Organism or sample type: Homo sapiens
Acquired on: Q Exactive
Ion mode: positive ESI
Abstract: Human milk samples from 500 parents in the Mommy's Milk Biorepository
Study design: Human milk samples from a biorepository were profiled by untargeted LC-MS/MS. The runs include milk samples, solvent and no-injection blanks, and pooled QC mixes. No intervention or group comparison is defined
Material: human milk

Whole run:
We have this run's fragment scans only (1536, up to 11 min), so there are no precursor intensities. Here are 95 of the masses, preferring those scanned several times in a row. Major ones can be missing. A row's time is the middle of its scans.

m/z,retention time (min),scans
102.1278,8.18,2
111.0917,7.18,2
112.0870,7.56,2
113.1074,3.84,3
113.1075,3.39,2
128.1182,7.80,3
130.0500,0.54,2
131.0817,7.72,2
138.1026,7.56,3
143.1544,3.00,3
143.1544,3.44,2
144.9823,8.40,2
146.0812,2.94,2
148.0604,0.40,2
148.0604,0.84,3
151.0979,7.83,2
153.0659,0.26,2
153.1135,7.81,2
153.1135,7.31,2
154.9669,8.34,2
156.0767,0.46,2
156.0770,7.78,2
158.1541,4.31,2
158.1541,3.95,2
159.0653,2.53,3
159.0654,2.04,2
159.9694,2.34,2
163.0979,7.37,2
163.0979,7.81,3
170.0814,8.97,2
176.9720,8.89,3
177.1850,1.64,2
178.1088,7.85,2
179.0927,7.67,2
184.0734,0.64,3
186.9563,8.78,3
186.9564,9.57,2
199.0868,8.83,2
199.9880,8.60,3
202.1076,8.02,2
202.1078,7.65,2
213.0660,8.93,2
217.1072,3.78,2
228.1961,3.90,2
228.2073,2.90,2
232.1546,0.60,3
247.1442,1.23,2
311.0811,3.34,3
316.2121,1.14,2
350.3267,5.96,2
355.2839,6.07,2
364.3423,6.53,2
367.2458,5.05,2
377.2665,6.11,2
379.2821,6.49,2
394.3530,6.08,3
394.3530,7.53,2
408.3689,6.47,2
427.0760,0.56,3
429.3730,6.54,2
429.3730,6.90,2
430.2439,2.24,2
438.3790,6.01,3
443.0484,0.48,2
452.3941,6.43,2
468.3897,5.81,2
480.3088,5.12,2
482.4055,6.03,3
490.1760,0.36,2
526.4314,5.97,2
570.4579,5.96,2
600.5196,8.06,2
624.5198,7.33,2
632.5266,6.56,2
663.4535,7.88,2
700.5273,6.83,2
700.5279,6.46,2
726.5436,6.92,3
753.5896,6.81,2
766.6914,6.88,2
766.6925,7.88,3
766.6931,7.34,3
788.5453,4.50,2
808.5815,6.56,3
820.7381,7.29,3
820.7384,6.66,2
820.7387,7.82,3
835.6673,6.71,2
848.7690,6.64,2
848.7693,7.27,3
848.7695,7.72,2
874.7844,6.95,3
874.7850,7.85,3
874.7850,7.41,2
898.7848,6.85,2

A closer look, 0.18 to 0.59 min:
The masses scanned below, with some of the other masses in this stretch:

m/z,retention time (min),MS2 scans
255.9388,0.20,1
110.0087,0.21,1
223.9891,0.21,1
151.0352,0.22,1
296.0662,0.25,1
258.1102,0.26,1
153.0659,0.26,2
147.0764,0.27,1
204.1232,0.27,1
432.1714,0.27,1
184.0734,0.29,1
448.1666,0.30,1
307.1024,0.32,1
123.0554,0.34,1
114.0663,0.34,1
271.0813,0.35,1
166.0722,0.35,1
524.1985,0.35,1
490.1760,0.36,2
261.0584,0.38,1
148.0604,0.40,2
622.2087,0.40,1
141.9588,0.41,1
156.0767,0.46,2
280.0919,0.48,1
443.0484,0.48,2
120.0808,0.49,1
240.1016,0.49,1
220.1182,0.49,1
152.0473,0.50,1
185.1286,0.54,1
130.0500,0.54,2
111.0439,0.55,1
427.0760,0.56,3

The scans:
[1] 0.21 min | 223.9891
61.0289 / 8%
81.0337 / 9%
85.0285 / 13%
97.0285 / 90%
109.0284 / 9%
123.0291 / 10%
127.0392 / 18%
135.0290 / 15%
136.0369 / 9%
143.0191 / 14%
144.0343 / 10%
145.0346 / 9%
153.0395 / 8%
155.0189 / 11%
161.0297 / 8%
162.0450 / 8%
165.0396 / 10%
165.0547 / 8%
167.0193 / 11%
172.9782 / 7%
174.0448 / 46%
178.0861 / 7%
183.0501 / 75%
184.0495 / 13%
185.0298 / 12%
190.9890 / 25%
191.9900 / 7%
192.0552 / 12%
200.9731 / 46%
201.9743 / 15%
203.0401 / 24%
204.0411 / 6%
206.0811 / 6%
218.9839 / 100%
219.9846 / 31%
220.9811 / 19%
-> Reads as inorganic or metal-containing ion. This scan alone may not settle the call.

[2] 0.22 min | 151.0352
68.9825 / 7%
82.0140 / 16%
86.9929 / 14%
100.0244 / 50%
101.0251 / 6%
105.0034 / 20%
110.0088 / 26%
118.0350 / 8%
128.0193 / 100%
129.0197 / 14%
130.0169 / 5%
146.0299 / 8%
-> Reads as magnesium adduct ion (MgC5H7N2O2+).

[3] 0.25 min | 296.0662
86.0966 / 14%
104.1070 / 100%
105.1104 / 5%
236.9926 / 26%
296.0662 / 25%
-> Likely Glycero-3-phosphocholine, C[N+](C)(C)CCOP(=O)([O-])OCC(O)CO (C8H20NO6P, [M+K]+). Class: Glycerophospholipids.
Candidates for C8H20NO6P [M+K]+, with the chance of each:
- Glycero-3-phosphocholine, C[N+](C)(C)CCOP(=O)([O-])OCC(O)CO: 0.87
- something else: 0.13
Annotated peaks:
- 86.0966 C5H12N+
- 104.1070 C5H14NO+ choline
- 236.9926 C5H11KO6P+ from *CCOP(=O)([O-])OCC(O)CO
- 296.0662 precursor

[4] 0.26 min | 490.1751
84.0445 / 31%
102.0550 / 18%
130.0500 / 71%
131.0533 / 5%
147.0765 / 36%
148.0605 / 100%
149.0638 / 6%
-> Reads as magnesium adduct ion (MgC17H30N4O11+).

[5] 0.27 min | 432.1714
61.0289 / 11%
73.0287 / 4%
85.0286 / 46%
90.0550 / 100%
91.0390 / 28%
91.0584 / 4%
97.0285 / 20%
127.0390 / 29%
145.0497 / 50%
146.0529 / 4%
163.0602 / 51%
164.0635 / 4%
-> Best ion formula, uncertain: C15H30NO13+.
Annotated peaks:
- 61.0289 C2H5O2+
- 85.0286 C4H5O2+
- 91.0390 C3H7O3+
- 97.0285 C5H5O2+
- 127.0390 C6H7O3+
- 145.0497 C6H9O4+
- 163.0602 C6H11O5+

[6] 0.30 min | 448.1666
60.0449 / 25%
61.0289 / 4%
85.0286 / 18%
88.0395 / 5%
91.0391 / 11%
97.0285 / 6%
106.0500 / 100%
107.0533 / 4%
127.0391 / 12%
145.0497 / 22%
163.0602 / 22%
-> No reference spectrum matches. Tentative formulas, best first: C15H30NO14+, score 0.87. Under C15H30NO14+: assigned product ions: 163.0602 C6H11O5+, 145.0497 C6H9O4+, 127.0391 C6H7O3+, 97.0285 C5H5O2+, 91.0391 C3H7O3+, 85.0286 C4H5O2+, 61.0289 C2H5O2+.

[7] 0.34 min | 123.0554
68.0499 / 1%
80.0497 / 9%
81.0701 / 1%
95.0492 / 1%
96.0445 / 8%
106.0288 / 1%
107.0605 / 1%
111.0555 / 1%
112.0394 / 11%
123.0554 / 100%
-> C6H7N2O+; most likely C6H6N2O as [M+H]+. No structure assigned.
Candidates for C6H6N2O [M+H]+, with the chance of each:
- Nicotinamide, NC(=O)c1cccnc1: 0.38
- 2-methanimidoylpyridin-3-ol, N=Cc1ncccc1O: 0.14
- 4H-pyrrolo[1,2-e][1,2,5]oxadiazine, C1=NOc2cccn2C1: 0.08
- 2-(methylideneamino)pyridin-3-ol, C=Nc1ncccc1O: 0.05
- 6-methanimidoylpyridin-3-ol, N=Cc1ccc(O)cn1: 0.05
- something else: 0.30
Annotated peaks:
- 68.0499 C4H6N+ (C2HNO lost)
- 80.0497 C5H6N+ (HNCO lost)
- 96.0445 C5H6NO+ (HCN lost)
- 106.0288 C6H4NO+ (NH3 lost)
- 123.0554 precursor

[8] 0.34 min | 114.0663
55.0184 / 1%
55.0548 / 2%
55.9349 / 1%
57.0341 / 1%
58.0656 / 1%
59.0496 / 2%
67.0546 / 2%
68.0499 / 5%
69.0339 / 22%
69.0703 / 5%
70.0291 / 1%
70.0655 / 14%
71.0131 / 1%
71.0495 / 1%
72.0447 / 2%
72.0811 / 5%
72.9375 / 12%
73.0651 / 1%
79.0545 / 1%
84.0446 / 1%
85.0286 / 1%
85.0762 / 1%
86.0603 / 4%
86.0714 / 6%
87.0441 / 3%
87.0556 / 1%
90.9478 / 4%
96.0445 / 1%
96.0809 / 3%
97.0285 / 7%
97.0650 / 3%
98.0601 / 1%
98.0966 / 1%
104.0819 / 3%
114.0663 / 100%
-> Ion formula C4H8N3O+; adduct and structure open.

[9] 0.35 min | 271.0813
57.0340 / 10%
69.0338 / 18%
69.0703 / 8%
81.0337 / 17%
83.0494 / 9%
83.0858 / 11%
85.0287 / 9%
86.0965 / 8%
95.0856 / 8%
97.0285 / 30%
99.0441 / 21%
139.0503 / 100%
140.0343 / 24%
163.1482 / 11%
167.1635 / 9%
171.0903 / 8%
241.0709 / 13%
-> Best ion formula, uncertain: C12H15O7+. Another ion of the same compound would help confirm this. Much of the strong signal is not assigned to this ion.

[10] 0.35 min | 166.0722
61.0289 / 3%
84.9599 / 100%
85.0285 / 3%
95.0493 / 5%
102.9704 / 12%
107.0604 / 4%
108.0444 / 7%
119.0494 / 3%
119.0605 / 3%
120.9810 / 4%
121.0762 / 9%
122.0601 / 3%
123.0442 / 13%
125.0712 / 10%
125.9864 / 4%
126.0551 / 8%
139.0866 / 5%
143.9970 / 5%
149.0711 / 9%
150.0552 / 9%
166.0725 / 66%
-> Ion formula C6H8N5O+; adduct and structure open. This scan alone may not settle the call. Much of the strong signal is not assigned to this ion.

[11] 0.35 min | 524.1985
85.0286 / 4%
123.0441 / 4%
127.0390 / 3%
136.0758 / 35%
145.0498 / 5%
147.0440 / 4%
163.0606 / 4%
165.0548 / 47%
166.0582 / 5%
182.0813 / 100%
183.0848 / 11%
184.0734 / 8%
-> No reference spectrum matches. No confident formula. By mass alone: 145.0498 C6H9O4+, 136.0758 C8H10NO+. Commonly read as 136.0758 (tyrosine immonium), though other structures fit.

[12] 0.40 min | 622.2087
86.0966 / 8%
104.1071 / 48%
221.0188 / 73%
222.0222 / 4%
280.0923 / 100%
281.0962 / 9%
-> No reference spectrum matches. No confident formula. By mass alone: 104.1071 C5H14NO+, 86.0966 C5H12N+. Commonly read as 104.1071 (choline), though other structures fit.

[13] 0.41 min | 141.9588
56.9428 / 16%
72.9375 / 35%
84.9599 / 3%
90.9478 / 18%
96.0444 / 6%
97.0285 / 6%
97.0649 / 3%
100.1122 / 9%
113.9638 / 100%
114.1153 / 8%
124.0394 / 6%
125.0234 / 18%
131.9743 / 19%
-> Reads as inorganic or metal-containing ion.

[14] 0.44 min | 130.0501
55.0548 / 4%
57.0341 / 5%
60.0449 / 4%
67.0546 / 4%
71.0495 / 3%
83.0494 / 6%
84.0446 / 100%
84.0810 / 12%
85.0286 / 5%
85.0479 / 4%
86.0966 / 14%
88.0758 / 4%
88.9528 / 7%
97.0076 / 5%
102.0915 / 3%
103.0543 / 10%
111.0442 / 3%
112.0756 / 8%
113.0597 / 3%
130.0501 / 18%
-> C5H8NO3+; most likely C5H7NO3 as [M+H]+. No structure assigned.
Candidates, with the chance of each:
- Pyroglutamic acid, O=C1CCC(C(=O)O)N1 as [M+H]+: 0.07
- glutamic acid, NC(CCC(=O)O)C(=O)O as [M+H-H2O]+: 0.05
- 4-Oxoproline, O=C1CNC(C(=O)O)C1 as [M+H]+: 0.05
- something else: 0.83
Annotated peaks:
- 55.0548 C4H7+ (CHNO3 lost)
- 57.0341 C3H5O+ (C2H3NO2 lost)
- 60.0449 C2H6NO+ (C3H2O2 lost)
- 84.0446 C4H6NO+ (CH2O2 lost)
- 85.0286 C4H5O2+ (CH3NO lost)
- 130.0501 precursor

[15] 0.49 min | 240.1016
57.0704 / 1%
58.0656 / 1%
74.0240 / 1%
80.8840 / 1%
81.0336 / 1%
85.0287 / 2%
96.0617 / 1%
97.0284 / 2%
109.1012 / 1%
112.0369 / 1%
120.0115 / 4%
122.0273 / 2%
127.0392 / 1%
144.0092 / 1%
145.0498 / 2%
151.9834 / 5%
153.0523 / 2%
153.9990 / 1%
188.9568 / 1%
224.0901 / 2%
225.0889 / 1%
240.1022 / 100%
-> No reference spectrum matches. No confident formula. By mass alone: 85.0287 C4H5O2+, 81.0336 C5H5O+, 74.0240 C2H4NO2+, 58.0656 C3H8N+.

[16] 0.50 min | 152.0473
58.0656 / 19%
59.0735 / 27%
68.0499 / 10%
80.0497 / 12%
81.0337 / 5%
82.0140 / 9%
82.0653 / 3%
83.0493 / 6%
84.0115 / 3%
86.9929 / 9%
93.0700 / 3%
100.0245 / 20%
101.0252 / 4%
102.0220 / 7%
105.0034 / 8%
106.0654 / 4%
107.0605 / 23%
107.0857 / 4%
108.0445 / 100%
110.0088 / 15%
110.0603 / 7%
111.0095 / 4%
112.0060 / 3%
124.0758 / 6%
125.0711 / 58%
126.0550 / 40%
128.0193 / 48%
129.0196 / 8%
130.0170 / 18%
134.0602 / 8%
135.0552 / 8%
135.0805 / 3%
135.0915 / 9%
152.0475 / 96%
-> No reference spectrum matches. No confident formula. By mass alone: 108.0445 C6H6NO+, 83.0493 C5H7O+, 81.0337 C5H5O+, 80.0497 C5H6N+, 68.0499 C4H6N+, 58.0656 C3H8N+.

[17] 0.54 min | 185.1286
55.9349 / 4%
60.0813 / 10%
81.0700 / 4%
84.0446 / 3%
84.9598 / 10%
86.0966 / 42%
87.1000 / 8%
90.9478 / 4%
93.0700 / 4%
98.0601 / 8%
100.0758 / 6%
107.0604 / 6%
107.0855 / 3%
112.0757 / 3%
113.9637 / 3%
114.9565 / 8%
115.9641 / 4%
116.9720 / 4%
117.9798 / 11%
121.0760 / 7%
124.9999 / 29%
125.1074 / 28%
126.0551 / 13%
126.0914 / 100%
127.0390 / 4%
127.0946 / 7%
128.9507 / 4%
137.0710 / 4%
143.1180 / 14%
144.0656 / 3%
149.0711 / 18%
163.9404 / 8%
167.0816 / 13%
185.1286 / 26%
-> C9H17N2O2+; most likely C9H16N2O2 as [M+H]+. No structure assigned.
Candidates for C9H16N2O2 [M+H]+, with the chance of each:
- N-[3-(2-oxopyrrolidin-1-yl)propyl]acetamide, CC(=O)NCCCN1CCCC1=O: 0.39
- N-(4-acetamidobutyl)prop-2-enamide, C=CC(=O)NCCCCNC(C)=O (in silico): 0.03
- something else: 0.58
Annotated peaks:
- 60.0813 C3H10N+
- 81.0700 C6H9+
- 86.0966 C5H12N+ (C4H5NO2 lost)
- 93.0700 C7H9+ (C2H8N2O2 lost)
- 98.0601 C5H8NO+ (C4H9NO lost)
- 100.0758 C5H10NO+ (C4H7NO lost)
- 107.0604 C6H7N2+
- 121.0760 C7H9N2+
- 125.1074 C7H13N2+ (C2H4O2 lost)
- 126.0551 C6H8NO2+ (C3H9N lost)
- 126.0914 C7H12NO+ (C2H5NO lost)
- 143.1180 C7H15N2O+ (C2H2O lost)
- 185.1286 precursor

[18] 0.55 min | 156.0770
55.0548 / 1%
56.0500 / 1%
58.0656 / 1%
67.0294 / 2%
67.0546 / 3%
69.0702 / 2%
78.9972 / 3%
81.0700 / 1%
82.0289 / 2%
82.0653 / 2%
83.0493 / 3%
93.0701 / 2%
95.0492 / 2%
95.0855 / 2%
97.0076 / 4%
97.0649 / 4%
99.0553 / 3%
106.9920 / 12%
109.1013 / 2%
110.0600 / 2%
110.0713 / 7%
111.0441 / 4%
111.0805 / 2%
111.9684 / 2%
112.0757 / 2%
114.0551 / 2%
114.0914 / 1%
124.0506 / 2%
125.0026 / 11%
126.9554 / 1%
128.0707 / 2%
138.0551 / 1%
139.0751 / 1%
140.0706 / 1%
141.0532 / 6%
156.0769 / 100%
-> C6H10N3O2+; most likely C6H9N3O2 as [M+H]+. No structure assigned.

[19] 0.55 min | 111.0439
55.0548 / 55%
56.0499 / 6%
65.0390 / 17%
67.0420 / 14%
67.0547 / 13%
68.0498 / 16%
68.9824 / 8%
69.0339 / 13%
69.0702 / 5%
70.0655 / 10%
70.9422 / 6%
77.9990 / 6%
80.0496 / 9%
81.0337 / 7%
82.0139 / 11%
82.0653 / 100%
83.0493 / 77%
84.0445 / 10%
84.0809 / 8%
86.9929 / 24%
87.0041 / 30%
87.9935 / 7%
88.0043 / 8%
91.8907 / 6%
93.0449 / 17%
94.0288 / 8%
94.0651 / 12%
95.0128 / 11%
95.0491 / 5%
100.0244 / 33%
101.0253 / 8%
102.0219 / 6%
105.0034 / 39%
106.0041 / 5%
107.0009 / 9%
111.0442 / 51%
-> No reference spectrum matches. No confident formula. Neutral losses: CO to 83.0493, C2H2O to 69.0339, CO2 to 67.0547, CH2O2 to 65.0390. By mass alone: 95.0491 C6H7O+, 95.0128 C5H3O2+, 83.0493 C5H7O+, 81.0337 C5H5O+, 69.0339 C4H5O+, 67.0547 C5H7+, 65.0390 C5H5+.

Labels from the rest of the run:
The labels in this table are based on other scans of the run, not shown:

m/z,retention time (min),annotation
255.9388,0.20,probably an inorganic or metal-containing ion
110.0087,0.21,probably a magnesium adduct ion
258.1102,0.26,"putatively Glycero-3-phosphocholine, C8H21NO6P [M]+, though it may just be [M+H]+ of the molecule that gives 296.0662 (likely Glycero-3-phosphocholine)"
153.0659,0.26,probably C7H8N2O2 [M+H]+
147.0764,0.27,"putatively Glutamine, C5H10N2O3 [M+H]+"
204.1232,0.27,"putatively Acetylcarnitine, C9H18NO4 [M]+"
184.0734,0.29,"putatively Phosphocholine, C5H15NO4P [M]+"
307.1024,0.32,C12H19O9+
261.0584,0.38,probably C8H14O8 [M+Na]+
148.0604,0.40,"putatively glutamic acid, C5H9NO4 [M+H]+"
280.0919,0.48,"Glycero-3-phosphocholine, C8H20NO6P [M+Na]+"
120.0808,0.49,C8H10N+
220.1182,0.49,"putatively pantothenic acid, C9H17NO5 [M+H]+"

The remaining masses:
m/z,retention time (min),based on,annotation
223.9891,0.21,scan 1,probably an inorganic or metal-containing ion
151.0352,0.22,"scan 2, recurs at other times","probably a magnesium adduct ion (perhaps background, or a peak's tail)"
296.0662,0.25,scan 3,"likely Glycero-3-phosphocholine, C8H20NO6P [M+K]+"
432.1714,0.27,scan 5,tentatively C15H30NO13+
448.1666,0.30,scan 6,unknown
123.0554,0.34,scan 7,probably C6H6N2O [M+H]+
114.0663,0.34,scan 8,probably C4H8N3O+
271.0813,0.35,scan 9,tentatively C12H15O7+ (the spectrum may be mixed)
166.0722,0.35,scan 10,probably C6H8N5O+ (the spectrum may be mixed)
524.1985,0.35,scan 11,unknown
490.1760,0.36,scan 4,probably a magnesium adduct ion
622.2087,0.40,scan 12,unknown
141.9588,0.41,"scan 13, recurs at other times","probably an inorganic or metal-containing ion (perhaps background, or a peak's tail)"
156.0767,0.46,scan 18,probably C6H9N3O2 [M+H]+
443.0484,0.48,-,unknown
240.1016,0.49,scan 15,unknown
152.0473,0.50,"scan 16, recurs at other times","unknown (perhaps background, or a peak's tail)"
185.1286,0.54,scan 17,probably C9H16N2O2 [M+H]+
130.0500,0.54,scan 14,probably C5H7NO3 [M+H]+
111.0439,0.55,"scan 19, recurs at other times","unknown (perhaps background, or a peak's tail)"
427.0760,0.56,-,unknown